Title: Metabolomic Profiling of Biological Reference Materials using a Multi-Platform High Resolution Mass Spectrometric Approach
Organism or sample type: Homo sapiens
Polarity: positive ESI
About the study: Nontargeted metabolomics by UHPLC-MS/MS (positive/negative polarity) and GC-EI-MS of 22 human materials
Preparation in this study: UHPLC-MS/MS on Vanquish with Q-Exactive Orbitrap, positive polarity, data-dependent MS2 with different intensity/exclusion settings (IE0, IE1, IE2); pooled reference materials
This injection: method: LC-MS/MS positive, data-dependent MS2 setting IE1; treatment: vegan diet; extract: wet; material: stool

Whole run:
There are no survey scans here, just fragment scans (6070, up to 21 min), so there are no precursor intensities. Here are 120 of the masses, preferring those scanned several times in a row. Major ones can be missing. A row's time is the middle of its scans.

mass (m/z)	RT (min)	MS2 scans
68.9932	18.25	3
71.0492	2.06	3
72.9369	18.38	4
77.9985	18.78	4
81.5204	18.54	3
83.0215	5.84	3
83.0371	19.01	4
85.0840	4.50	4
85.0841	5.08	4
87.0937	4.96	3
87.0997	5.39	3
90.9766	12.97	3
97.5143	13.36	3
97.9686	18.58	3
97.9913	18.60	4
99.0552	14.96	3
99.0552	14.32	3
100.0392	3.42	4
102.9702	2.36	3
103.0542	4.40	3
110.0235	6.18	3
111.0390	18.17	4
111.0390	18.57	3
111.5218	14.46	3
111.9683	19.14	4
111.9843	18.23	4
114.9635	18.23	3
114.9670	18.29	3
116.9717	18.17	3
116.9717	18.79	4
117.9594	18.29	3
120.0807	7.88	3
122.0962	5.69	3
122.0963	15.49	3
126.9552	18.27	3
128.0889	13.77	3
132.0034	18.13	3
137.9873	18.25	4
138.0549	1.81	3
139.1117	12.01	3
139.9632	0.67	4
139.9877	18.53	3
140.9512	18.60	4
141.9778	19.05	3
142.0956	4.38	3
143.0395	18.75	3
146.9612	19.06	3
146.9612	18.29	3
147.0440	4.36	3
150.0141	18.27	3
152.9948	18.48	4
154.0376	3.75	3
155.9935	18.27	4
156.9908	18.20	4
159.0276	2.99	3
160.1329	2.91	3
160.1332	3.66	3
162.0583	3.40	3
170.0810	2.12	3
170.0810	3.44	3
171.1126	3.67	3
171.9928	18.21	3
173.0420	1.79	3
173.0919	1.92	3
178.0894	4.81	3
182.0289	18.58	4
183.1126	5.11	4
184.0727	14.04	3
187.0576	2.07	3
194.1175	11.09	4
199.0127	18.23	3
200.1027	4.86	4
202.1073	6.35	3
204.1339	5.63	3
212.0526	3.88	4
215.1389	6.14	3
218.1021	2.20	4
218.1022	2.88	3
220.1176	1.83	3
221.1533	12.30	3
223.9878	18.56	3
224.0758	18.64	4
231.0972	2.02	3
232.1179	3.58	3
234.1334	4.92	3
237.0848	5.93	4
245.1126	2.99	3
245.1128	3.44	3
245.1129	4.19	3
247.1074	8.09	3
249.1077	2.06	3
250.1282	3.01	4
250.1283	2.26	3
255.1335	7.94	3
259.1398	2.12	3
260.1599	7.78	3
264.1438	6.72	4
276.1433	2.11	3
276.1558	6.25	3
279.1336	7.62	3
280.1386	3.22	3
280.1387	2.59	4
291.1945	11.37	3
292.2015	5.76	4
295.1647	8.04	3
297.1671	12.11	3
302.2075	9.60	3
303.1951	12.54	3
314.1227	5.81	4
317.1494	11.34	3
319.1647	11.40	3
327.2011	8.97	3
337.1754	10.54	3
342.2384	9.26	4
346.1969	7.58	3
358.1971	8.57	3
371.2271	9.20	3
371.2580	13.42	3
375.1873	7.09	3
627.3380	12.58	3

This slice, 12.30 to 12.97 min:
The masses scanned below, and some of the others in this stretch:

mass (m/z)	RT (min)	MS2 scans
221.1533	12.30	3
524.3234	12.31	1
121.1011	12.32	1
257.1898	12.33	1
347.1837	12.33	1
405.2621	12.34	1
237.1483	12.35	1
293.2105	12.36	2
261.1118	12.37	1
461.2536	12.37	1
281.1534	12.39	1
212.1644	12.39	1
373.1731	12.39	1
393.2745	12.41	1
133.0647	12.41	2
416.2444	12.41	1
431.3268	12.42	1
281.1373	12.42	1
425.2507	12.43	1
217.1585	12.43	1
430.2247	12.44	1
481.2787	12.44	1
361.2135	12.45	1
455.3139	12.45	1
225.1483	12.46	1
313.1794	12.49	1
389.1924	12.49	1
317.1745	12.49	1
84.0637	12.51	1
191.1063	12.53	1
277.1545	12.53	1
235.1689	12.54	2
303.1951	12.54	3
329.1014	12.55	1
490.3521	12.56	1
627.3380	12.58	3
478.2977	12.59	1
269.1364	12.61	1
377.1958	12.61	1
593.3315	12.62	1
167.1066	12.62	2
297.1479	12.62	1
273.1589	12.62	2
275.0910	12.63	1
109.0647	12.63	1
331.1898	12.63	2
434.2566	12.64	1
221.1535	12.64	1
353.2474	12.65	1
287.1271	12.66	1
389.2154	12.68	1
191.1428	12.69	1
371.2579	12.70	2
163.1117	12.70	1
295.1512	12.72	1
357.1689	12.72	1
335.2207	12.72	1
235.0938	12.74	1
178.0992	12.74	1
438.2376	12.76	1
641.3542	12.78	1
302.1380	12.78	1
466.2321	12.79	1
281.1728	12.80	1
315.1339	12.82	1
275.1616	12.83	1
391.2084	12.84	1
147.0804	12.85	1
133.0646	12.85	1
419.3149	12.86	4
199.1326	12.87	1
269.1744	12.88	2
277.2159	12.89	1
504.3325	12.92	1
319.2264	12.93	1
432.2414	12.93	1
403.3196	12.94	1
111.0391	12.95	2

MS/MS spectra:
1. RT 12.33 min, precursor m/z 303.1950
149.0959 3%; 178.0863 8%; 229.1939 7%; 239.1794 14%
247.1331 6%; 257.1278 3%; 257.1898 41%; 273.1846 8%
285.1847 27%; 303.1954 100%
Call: Likely formula C19H26O3 ([M+H]+, ion C19H27O3+).
Fragment ions: 303.1954: precursor; 285.1847: C19H25O2+ (H2O lost); 273.1846: C18H25O2+ (CH2O lost); 257.1898: C18H25O+ (CH2O2 lost); 247.1331: C15H19O3+ (C4H8 lost); 239.1794: C18H23+ (CH2O2 + H2O lost); 149.0959: C10H13O+

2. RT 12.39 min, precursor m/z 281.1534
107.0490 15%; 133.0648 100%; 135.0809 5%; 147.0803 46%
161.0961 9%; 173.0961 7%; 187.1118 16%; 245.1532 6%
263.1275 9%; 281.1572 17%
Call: Composition C19H21O2+; not identified further.
Fragment ions: 187.1118: C13H15O+ (C6H6O lost); 173.0961: C12H13O+; 161.0961: C11H13O+; 147.0803: C10H11O+; 135.0809: C9H11O+; 133.0648: C9H9O+; 107.0490: C7H7O+

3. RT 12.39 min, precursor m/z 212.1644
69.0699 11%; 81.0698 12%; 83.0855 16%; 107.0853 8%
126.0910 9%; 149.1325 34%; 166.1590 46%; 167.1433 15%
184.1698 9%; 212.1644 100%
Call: Composition C12H22NO2+; not identified further.
Fragment ions: 212.1644: precursor; 184.1698: C11H22NO+ (CO lost); 167.1433: C11H19O+ (CH3NO lost); 166.1590: C11H20N+ (CH2O2 lost); 149.1325: C11H17+ (CH5NO2 lost); 126.0910: C7H12NO+ (C5H10O lost); 107.0853: C8H11+; 83.0855: C6H11+; 81.0698: C6H9+; 69.0699: C5H9+

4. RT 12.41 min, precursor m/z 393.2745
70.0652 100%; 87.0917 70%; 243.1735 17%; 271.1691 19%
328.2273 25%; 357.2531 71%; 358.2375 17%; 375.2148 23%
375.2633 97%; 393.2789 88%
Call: Likely formula C22H36N2O4 ([M+H]+, ion C22H37N2O4+).
Fragment ions: 393.2789: precursor; 375.2633: C22H35N2O3+ (H2O lost); 358.2375: C22H32NO3+ (H2O + NH3 lost); 357.2531: C22H33N2O2+ (2 H2O lost); 328.2273: C21H30NO2+; 243.1735: C17H23O+; 87.0917: C4H11N2+; 70.0652: C4H8N+

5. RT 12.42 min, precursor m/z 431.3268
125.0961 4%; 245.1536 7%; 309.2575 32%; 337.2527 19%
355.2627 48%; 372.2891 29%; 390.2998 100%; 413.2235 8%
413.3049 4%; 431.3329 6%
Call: Candidate ion formulas, none certain: C26H43N2O3+, score 0.68. If right, neutral C26H42N2O3, [M+H]+. Under C26H43N2O3+: fragments: 390.2998 C24H40NO3+, 372.2891 C24H38NO2+, 355.2627 C24H35O2+, 337.2527 C24H33O+, 309.2575 C23H33+, 245.1536 C16H21O2+, 125.0961 C8H13O+.

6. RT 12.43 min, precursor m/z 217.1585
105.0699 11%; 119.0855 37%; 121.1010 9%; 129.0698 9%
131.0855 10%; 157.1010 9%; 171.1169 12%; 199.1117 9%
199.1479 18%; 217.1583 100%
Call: Composition C15H21O+; not identified further.
Fragment ions: 217.1583: precursor; 199.1479: C15H19+ (H2O lost); 171.1169: C13H15+ (C2H6O lost); 157.1010: C12H13+ (C3H8O lost); 131.0855: C10H11+ (C5H10O lost); 129.0698: C10H9+ (C5H12O lost); 121.1010: C9H13+ (C6H8O lost); 119.0855: C9H11+ (C6H10O lost); 105.0699: C8H9+

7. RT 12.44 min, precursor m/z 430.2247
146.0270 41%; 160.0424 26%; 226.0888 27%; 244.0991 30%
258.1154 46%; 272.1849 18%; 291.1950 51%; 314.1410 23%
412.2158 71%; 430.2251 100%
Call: Tentative composition C21H36NO6S+. This scan alone may not settle the call.
Fragment ions: 430.2251: precursor; 412.2158: C21H34NO5S+ (H2O lost); 314.1410: C15H24NO4S+; 291.1950: C18H27O3+; 272.1849: C14H26NO4+; 258.1154: C12H20NO3S+; 244.0991: C11H18NO3S+; 226.0888: C11H16NO2S+; 160.0424: C6H10NO2S+; 146.0270: C5H8NO2S+

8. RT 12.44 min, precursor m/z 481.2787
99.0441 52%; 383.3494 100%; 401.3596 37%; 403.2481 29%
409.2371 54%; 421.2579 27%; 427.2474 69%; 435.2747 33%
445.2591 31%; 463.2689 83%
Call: Likely formula C26H40O8 ([M+H]+, ion C26H41O8+).
Fragment ions: 463.2689: C26H39O7+ (H2O lost); 445.2591: C26H37O6+ (2 H2O lost); 435.2747: C25H39O6+ (CH2O2 lost); 427.2474: C26H35O5+ (3 H2O lost); 421.2579: C24H37O6+ (C2H4O2 lost); 409.2371: C26H33O4+; 403.2481: C24H35O5+ (C2H6O3 lost); 99.0441: C5H7O2+

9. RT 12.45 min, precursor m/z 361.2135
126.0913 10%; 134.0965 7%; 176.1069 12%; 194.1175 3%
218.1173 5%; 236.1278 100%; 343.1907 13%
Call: Low-mass fragments fit 134.0965 C9H12N+, 126.0913 C7H12NO+.

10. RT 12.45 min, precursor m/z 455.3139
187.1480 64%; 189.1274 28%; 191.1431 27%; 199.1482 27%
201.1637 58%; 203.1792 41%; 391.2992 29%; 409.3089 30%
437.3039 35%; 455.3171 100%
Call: Composition C29H43O4+; not identified further.
Fragment ions: 455.3171: precursor; 437.3039: C29H41O3+ (H2O lost); 409.3089: C28H41O2+ (CH2O2 lost); 391.2992: C28H39O+ (CH2O2 + H2O lost); 203.1792: C15H23+; 201.1637: C15H21+; 199.1482: C15H19+; 191.1431: C13H19O+; 189.1274: C13H17O+; 187.1480: C14H19+

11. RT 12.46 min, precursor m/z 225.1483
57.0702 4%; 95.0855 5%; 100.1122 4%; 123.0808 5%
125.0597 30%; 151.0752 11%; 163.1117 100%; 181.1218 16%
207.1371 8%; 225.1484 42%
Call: Composition C13H21O3+; not identified further.
Fragment ions: 225.1484: precursor; 207.1371: C13H19O2+ (H2O lost); 181.1218: C11H17O2+ (C2H4O lost); 163.1117: C11H15O+ (C2H6O2 lost); 151.0752: C9H11O2+ (C4H10O lost); 125.0597: C7H9O2+; 123.0808: C8H11O+; 95.0855: C7H11+; 57.0702: C4H9+

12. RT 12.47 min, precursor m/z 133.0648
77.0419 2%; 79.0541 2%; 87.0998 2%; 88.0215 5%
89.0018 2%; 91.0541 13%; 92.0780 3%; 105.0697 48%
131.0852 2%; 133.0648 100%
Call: Composition C9H9O+; not identified further.
Fragment ions: 133.0648: precursor; 105.0697: C8H9+ (CO lost); 91.0541: C7H7+ (C2H2O lost); 79.0541: C6H7+ (C3H2O lost)

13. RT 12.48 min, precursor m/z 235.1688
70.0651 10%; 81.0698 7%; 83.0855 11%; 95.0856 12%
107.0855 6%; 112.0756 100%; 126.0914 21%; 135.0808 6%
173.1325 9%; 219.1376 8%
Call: Tentative composition C15H23O2+. Some main peaks are unassigned, so the spectrum may be mixed.

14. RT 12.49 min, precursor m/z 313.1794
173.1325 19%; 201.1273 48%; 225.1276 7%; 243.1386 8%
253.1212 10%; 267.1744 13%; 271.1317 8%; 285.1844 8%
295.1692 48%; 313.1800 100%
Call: Composition C20H25O3+; not identified further.
Fragment ions: 313.1800: precursor; 295.1692: C20H23O2+ (H2O lost); 285.1844: C19H25O2+ (CO lost); 267.1744: C19H23O+ (CH2O2 lost); 253.1212: C17H17O2+ (C3H8O lost); 243.1386: C16H19O2+ (C4H6O lost); 225.1276: C16H17O+ (C4H8O2 lost); 201.1273: C14H17O+; 173.1325: C13H17+

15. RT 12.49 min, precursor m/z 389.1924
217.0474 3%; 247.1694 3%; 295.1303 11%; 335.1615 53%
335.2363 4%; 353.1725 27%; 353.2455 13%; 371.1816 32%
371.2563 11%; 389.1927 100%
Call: Tentative composition C20H30NaO6+. The call may need more than this one scan.
Fragment ions: 389.1927: precursor; 371.1816: C20H28NaO5+ (H2O lost); 247.1694: C16H23O2+; 217.0474: C10H10NaO4+

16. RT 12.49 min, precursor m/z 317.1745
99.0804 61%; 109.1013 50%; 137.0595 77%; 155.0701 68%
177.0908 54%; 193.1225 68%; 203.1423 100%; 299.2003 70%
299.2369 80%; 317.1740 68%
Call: Likely formula C19H24O4 ([M+H]+, ion C19H25O4+).
Fragment ions: 317.1740: precursor; 203.1423: C14H19O+; 193.1225: C12H17O2+; 177.0908: C11H13O2+; 155.0701: C8H11O3+; 137.0595: C8H9O2+; 109.1013: C8H13+; 99.0804: C6H11O+

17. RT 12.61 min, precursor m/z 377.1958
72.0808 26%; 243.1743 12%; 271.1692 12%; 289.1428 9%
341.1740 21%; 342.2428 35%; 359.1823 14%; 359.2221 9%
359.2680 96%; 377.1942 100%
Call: Tentative composition C21H29O6+.

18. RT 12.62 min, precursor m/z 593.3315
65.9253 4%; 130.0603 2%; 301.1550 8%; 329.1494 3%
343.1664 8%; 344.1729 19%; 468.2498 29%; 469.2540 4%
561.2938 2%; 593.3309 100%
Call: Likely formula C33H44N4O6 ([M+H]+, ion C33H45N4O6+). Class: Tetrapyrroles and derivatives.
Fragment ions: 593.3309: precursor; 468.2498: C26H34N3O5+; 344.1729: C19H24N2O4+•; 329.1494: C18H21N2O4+; 301.1550: C17H21N2O3+; 130.0603: C4H8N3O2+
Candidates for C33H44N4O6 [M+H]+, with the chance of each: CCC1=C(C)C(Cc2[nH]c(C=C3N=C(CC4NC(=O)C(C)C4CC)C(C)=C3CCC(=O)O)c(CCC(=O)O)c2C)NC1=O (in silico) (16%); something else (84%)

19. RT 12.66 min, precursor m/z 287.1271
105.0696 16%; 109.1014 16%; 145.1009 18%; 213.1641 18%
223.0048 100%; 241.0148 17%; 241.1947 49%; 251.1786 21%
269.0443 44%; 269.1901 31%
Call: Tentative composition C17H19O4+. This scan alone may not settle the call.

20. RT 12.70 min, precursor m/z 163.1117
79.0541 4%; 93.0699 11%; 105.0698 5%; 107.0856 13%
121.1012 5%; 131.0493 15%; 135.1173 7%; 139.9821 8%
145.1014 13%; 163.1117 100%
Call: Composition C11H15O+; not identified further.
Fragment ions: 163.1117: precursor; 145.1014: C11H13+ (H2O lost); 135.1173: C10H15+ (CO lost); 121.1012: C9H13+ (C2H2O lost); 107.0856: C8H11+ (C3H4O lost); 105.0698: C8H9+ (C3H6O lost); 93.0699: C7H9+ (C4H6O lost); 79.0541: C6H7+ (C5H8O lost)

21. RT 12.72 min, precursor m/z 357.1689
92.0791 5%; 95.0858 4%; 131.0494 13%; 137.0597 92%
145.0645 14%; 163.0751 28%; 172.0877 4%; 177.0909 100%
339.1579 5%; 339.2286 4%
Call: Composition C21H25O5+; not identified further. Class: Diarylheptanoids.
Fragment ions: 339.1579: C21H23O4+ (H2O lost); 177.0909: C11H13O2+; 163.0751: C10H11O2+; 145.0645: C10H9O+; 137.0597: C8H9O2+; 131.0494: C9H7O+; 95.0858: C7H11+

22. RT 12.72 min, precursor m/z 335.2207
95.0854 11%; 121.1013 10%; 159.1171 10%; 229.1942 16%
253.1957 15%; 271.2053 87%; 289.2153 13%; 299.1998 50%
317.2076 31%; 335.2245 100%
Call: Losses from the precursor: 2 H2O to 299.1998, CH2O2 to 289.2153, CH2O2 + H2O to 271.2053. Low-mass fragments fit 159.1171 C12H15+, 121.1013 C9H13+, 95.0854 C7H11+.

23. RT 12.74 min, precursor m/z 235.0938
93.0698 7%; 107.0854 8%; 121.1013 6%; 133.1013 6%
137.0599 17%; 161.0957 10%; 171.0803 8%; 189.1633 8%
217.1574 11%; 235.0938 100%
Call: Composition C11H16NaO4+; not identified further. Another ion of the same compound would help confirm this.
Fragment ions: 235.0938: precursor; 161.0957: C11H13O+; 137.0599: C8H9O2+ (C3H7NaO2 lost); 133.1013: C10H13+; 121.1013: C9H13+; 107.0854: C8H11+; 93.0698: C7H9+

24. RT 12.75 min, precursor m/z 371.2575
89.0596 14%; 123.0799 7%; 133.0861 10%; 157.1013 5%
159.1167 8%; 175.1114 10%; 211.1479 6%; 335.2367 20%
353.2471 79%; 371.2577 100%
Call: Likely formula C24H38O5 ([M+H-2H2O]+, ion C24H35O3+). Class: Steroids and steroid derivatives.
Fragment ions: 371.2577: precursor; 353.2471: C24H33O2+ (H2O lost); 335.2367: C24H31O+ (2 H2O lost); 211.1479: C16H19+; 175.1114: C12H15O+; 159.1167: C12H15+; 157.1013: C12H13+; 123.0799: C8H11O+
Candidates for C24H38O5 [M+H-2H2O]+, with the chance of each: CC(CCC(=O)O)C1CCC2C3C(=CC(O)C12C)C1(C)CCC(O)CC1CC3O (12%); CC(CCC(=O)O)C1CCC2C3C(=O)C(O)C4CC(O)CCC4(C)C3CCC12C (10%); CC(CCC(=O)O)C1CCC2C3C(O)C=C4CC(O)CCC4(C)C3C(O)CC12C (3%); something else (75%)

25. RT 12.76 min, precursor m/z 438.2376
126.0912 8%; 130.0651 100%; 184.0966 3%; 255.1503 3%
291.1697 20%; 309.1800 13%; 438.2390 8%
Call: Likely formula C25H31N3O4 ([M+H]+, ion C25H32N3O4+).
Fragment ions: 438.2390: precursor; 309.1800: C16H25N2O4+; 291.1697: C16H23N2O3+; 130.0651: C9H8N+; 126.0912: C7H12NO+

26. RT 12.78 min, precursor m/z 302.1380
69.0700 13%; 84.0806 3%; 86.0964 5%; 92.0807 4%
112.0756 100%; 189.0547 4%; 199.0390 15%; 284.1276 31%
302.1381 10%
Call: Tentatively O=C(C1OC1C=Cc1ccc2c(c1)OCO2)N1CCCCC1 or a related isomer (C17H19NO4, [M+H]+). Class: Benzodioxoles.
Fragment ions: 302.1381: precursor; 284.1276: C17H18NO3+ (H2O lost); 199.0390: C12H7O3+; 112.0756: C6H10NO+; 86.0964: C5H12N+; 69.0700: C5H9+
Candidates for C17H19NO4 [M+H]+, with the chance of each: O=C(C1OC1C=Cc1ccc2c(c1)OCO2)N1CCCCC1 (47%); something else (53%)

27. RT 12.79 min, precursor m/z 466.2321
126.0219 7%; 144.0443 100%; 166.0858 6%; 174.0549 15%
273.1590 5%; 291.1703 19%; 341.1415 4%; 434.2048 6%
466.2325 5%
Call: No annotation.

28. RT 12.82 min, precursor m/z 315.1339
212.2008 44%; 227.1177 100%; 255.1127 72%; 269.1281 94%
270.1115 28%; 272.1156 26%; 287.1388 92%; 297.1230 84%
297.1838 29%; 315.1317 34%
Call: Likely formula C17H18N2O4 ([M+H]+, ion C17H19N2O4+).
Fragment ions: 315.1317: precursor; 297.1230: C17H17N2O3+ (H2O lost); 287.1388: C16H19N2O3+ (CO lost); 272.1156: C15H16N2O3+•; 270.1115: C16H16NO3+ (CH3NO lost); 269.1281: C16H17N2O2+ (CH2O2 lost); 255.1127: C15H15N2O2+ (C2H4O2 lost); 227.1177: C14H15N2O+ (C3H4O3 lost)
Candidates for C17H18N2O4 [M+H]+, with the chance of each: C=CC1=C(C)C(=O)NC1=Cc1[nH]c(C=O)c(CCC(=O)O)c1C (13%); C=CC1=C(C)C(=Cc2[nH]c(C=O)c(CCC(=O)O)c2C)NC1=O (6%); something else (81%)

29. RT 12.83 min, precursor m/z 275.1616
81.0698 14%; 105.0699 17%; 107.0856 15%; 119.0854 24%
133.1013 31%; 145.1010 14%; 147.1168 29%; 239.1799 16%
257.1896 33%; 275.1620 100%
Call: Composition C15H24NaO3+; not identified further. Another ion of the same compound would help confirm this.
Fragment ions: 275.1620: precursor; 147.1168: C11H15+; 145.1010: C11H13+; 133.1013: C10H13+; 119.0854: C9H11+; 107.0856: C8H11+; 105.0699: C8H9+; 81.0698: C6H9+

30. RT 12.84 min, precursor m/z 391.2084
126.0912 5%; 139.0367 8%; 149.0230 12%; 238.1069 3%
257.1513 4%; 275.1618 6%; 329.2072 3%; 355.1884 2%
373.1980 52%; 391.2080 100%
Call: Likely formula C20H32O6 ([M+Na]+, ion C20H32NaO6+). Class: Fatty Acyls.
Fragment ions: 391.2080: precursor; 373.1980: C20H30NaO5+ (H2O lost); 275.1618: C15H24NaO3+; 257.1513: C15H22NaO2+; 149.0230: C8H5O3+; 139.0367: C5H8NaO3+

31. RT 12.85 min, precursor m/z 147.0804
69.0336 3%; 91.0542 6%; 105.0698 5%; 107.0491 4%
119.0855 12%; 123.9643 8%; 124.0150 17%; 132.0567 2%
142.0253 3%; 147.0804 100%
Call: Composition C10H11O+; not identified further.
Fragment ions: 147.0804: precursor; 132.0567: C9H8O+•; 119.0855: C9H11+ (CO lost); 107.0491: C7H7O+ (C3H4 lost); 105.0698: C8H9+ (C2H2O lost); 91.0542: C7H7+ (C3H4O lost); 69.0336: C4H5O+ (C6H6 lost)
Candidates for C10H12O2 [M+H-H2O]+, with the chance of each: 4-Isopropylbenzoic acid, CC(C)c1ccc(C(=O)O)cc1 (5%); Thymoquinone, CC1=CC(=O)C(C(C)C)=CC1=O (3%); 2,4,6-trimethylbenzoic acid, Cc1cc(C)c(C(=O)O)c(C)c1 (3%); something else (89%)

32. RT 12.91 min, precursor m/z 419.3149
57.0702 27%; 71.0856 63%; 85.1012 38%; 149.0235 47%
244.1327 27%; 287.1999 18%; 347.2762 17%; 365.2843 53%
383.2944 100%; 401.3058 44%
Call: Composition C26H43O4+; not identified further.
Fragment ions: 401.3058: C26H41O3+ (H2O lost); 383.2944: C26H39O2+ (2 H2O lost); 365.2843: C26H37O+ (3 H2O lost); 287.1999: C19H27O2+; 149.0235: C8H5O3+; 85.1012: C6H13+; 71.0856: C5H11+; 57.0702: C4H9+

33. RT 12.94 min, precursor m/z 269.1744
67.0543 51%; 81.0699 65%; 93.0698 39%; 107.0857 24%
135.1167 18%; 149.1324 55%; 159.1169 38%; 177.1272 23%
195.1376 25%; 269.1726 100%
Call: Candidate ion formulas, none certain: C15H25O4+, score 0.88. Under C15H25O4+: fragments: 195.1376 C12H19O2+, 177.1272 C12H17O+, 159.1169 C12H15+, 149.1324 C11H17+, 135.1167 C10H15+, 107.0857 C8H11+, 93.0698 C7H9+, 81.0699 C6H9+, 67.0543 C5H7+.

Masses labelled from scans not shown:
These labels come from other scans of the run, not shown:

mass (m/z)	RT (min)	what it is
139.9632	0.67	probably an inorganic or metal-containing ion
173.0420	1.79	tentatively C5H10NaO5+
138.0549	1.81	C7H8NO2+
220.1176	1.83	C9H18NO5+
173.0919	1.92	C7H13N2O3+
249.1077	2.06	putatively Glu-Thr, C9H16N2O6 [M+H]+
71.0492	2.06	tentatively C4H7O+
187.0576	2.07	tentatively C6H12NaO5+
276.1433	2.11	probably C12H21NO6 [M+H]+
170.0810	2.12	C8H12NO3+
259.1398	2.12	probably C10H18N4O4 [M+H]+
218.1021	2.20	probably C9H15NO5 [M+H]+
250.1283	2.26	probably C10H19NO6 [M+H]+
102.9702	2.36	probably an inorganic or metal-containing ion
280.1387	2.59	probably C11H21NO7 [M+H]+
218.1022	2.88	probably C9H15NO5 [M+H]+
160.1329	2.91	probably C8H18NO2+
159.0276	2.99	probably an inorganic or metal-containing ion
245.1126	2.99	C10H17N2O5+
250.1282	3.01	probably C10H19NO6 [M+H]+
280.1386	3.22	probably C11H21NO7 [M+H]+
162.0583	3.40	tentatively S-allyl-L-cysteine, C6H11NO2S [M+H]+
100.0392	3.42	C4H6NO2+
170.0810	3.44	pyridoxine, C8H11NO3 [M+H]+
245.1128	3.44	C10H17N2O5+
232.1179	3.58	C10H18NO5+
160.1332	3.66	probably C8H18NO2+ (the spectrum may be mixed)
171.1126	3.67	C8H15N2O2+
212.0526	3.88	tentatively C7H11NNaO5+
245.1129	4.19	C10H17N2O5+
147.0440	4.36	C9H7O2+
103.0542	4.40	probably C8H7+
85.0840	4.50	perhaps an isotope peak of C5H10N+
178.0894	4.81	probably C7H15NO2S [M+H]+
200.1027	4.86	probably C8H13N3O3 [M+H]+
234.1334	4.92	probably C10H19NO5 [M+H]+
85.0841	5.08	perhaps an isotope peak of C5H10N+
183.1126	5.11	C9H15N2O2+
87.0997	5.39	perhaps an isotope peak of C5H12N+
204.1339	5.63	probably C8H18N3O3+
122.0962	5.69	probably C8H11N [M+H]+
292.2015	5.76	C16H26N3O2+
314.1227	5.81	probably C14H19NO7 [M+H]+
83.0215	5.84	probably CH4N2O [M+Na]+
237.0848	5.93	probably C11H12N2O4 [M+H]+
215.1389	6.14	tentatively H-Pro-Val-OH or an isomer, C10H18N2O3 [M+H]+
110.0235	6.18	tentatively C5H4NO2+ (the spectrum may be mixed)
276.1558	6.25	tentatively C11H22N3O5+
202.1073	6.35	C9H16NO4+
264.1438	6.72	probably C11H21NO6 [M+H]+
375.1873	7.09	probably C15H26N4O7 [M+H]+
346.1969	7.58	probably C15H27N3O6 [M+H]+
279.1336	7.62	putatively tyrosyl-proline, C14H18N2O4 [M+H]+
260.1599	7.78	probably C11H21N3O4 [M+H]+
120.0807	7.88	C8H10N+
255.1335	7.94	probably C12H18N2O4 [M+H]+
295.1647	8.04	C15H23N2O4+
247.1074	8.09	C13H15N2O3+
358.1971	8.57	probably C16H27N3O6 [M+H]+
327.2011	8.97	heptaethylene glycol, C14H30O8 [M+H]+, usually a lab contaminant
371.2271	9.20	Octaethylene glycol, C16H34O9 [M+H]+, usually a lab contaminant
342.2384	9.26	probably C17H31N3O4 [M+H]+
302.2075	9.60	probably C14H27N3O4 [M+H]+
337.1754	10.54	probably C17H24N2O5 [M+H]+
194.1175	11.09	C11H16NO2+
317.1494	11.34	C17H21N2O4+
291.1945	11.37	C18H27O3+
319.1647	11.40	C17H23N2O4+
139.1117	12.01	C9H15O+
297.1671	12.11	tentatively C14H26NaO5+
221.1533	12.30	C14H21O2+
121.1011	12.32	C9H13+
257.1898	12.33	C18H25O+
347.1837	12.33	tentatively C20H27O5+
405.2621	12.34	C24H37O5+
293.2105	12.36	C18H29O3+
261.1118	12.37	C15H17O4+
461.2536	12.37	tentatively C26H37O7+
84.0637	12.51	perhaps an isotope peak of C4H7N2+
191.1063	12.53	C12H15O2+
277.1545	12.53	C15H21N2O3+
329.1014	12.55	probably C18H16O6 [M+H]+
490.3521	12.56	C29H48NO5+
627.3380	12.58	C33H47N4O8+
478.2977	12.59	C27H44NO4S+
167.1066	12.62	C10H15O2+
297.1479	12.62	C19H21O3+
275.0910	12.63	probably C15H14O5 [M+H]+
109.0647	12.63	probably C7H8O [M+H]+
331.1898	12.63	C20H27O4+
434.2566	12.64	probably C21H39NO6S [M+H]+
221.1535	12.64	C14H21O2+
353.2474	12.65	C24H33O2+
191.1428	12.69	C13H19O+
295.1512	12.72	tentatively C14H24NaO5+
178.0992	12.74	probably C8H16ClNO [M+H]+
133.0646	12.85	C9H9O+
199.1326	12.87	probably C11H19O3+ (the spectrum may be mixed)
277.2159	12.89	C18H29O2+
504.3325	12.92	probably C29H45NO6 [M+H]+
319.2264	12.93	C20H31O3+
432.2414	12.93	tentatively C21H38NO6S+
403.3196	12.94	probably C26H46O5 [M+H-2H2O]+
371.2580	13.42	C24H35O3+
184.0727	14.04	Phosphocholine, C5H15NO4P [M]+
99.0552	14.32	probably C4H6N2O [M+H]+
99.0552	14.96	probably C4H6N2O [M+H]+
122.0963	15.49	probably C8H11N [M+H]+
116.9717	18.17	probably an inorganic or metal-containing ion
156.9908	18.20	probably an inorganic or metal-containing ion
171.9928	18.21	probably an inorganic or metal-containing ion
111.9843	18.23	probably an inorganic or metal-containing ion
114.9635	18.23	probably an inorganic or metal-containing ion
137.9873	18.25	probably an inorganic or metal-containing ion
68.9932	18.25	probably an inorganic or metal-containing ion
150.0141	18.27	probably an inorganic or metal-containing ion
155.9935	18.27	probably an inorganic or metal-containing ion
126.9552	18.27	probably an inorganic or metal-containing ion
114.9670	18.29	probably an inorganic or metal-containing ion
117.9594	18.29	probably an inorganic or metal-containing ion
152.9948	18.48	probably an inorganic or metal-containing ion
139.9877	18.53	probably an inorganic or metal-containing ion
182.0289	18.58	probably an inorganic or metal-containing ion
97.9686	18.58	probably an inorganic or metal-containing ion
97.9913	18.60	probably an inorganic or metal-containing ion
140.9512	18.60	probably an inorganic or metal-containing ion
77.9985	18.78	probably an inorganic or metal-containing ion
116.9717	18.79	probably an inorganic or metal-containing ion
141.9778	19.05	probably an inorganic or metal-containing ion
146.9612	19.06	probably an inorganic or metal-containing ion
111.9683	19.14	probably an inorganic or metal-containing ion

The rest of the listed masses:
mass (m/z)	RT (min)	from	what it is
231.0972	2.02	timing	probably [M+H-H2O]+ of the molecule that gives 249.1077 (putatively Glu-Thr)
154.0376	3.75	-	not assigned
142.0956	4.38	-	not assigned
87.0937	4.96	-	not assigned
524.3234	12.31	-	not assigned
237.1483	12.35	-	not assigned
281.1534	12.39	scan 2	C19H21O2+
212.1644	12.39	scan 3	C12H22NO2+
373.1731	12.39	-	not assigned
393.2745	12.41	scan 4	probably C22H36N2O4 [M+H]+
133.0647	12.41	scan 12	C9H9O+
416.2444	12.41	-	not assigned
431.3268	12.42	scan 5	not assigned
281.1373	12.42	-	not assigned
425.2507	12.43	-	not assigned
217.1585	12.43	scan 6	C15H21O+
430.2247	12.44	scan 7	tentatively C21H36NO6S+
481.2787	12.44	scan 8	probably C26H40O8 [M+H]+
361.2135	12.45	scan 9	not assigned
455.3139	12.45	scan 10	C29H43O4+
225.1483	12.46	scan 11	C13H21O3+
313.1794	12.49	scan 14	C20H25O3+
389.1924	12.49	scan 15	tentatively C20H30NaO6+
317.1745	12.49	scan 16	probably C19H24O4 [M+H]+
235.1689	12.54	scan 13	tentatively C15H23O2+ (the spectrum may be mixed)
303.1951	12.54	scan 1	probably C19H26O3 [M+H]+
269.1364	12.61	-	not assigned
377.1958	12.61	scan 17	tentatively C21H29O6+
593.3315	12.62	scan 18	probably C33H44N4O6 [M+H]+
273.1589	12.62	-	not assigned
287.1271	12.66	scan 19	tentatively C17H19O4+
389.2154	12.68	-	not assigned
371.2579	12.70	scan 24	probably C24H38O5 [M+H-2H2O]+
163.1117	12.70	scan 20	C11H15O+
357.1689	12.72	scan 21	C21H25O5+
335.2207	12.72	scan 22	not assigned
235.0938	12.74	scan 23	probably C11H16NaO4+
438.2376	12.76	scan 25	probably C25H31N3O4 [M+H]+
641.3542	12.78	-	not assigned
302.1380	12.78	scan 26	tentatively O=C(C1OC1C=Cc1ccc2c(c1)OCO2)N1CCCCC1 or an isomer, C17H19NO4 [M+H]+
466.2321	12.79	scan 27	not assigned
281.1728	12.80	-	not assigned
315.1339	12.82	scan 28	probably C17H18N2O4 [M+H]+
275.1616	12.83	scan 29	probably C15H24NaO3+
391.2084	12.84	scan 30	probably C20H32O6 [M+Na]+
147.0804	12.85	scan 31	C10H11O+
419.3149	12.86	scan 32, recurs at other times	C26H43O4+ (perhaps background, or a peak's tail)
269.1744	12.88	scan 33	not assigned
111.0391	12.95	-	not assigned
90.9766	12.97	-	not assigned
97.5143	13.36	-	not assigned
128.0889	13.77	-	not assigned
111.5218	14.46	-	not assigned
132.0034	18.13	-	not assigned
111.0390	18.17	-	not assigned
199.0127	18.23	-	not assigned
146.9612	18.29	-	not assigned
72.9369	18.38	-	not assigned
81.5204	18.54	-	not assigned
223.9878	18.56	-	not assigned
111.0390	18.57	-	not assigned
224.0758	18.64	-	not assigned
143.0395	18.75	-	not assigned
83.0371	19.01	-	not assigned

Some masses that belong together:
- At 2.06 min, 2 masses probably come from one molecule, putatively Glu-Thr (C9H16N2O6): 249.1077 [M+H]+ and 231.0972 [M+H-H2O]+.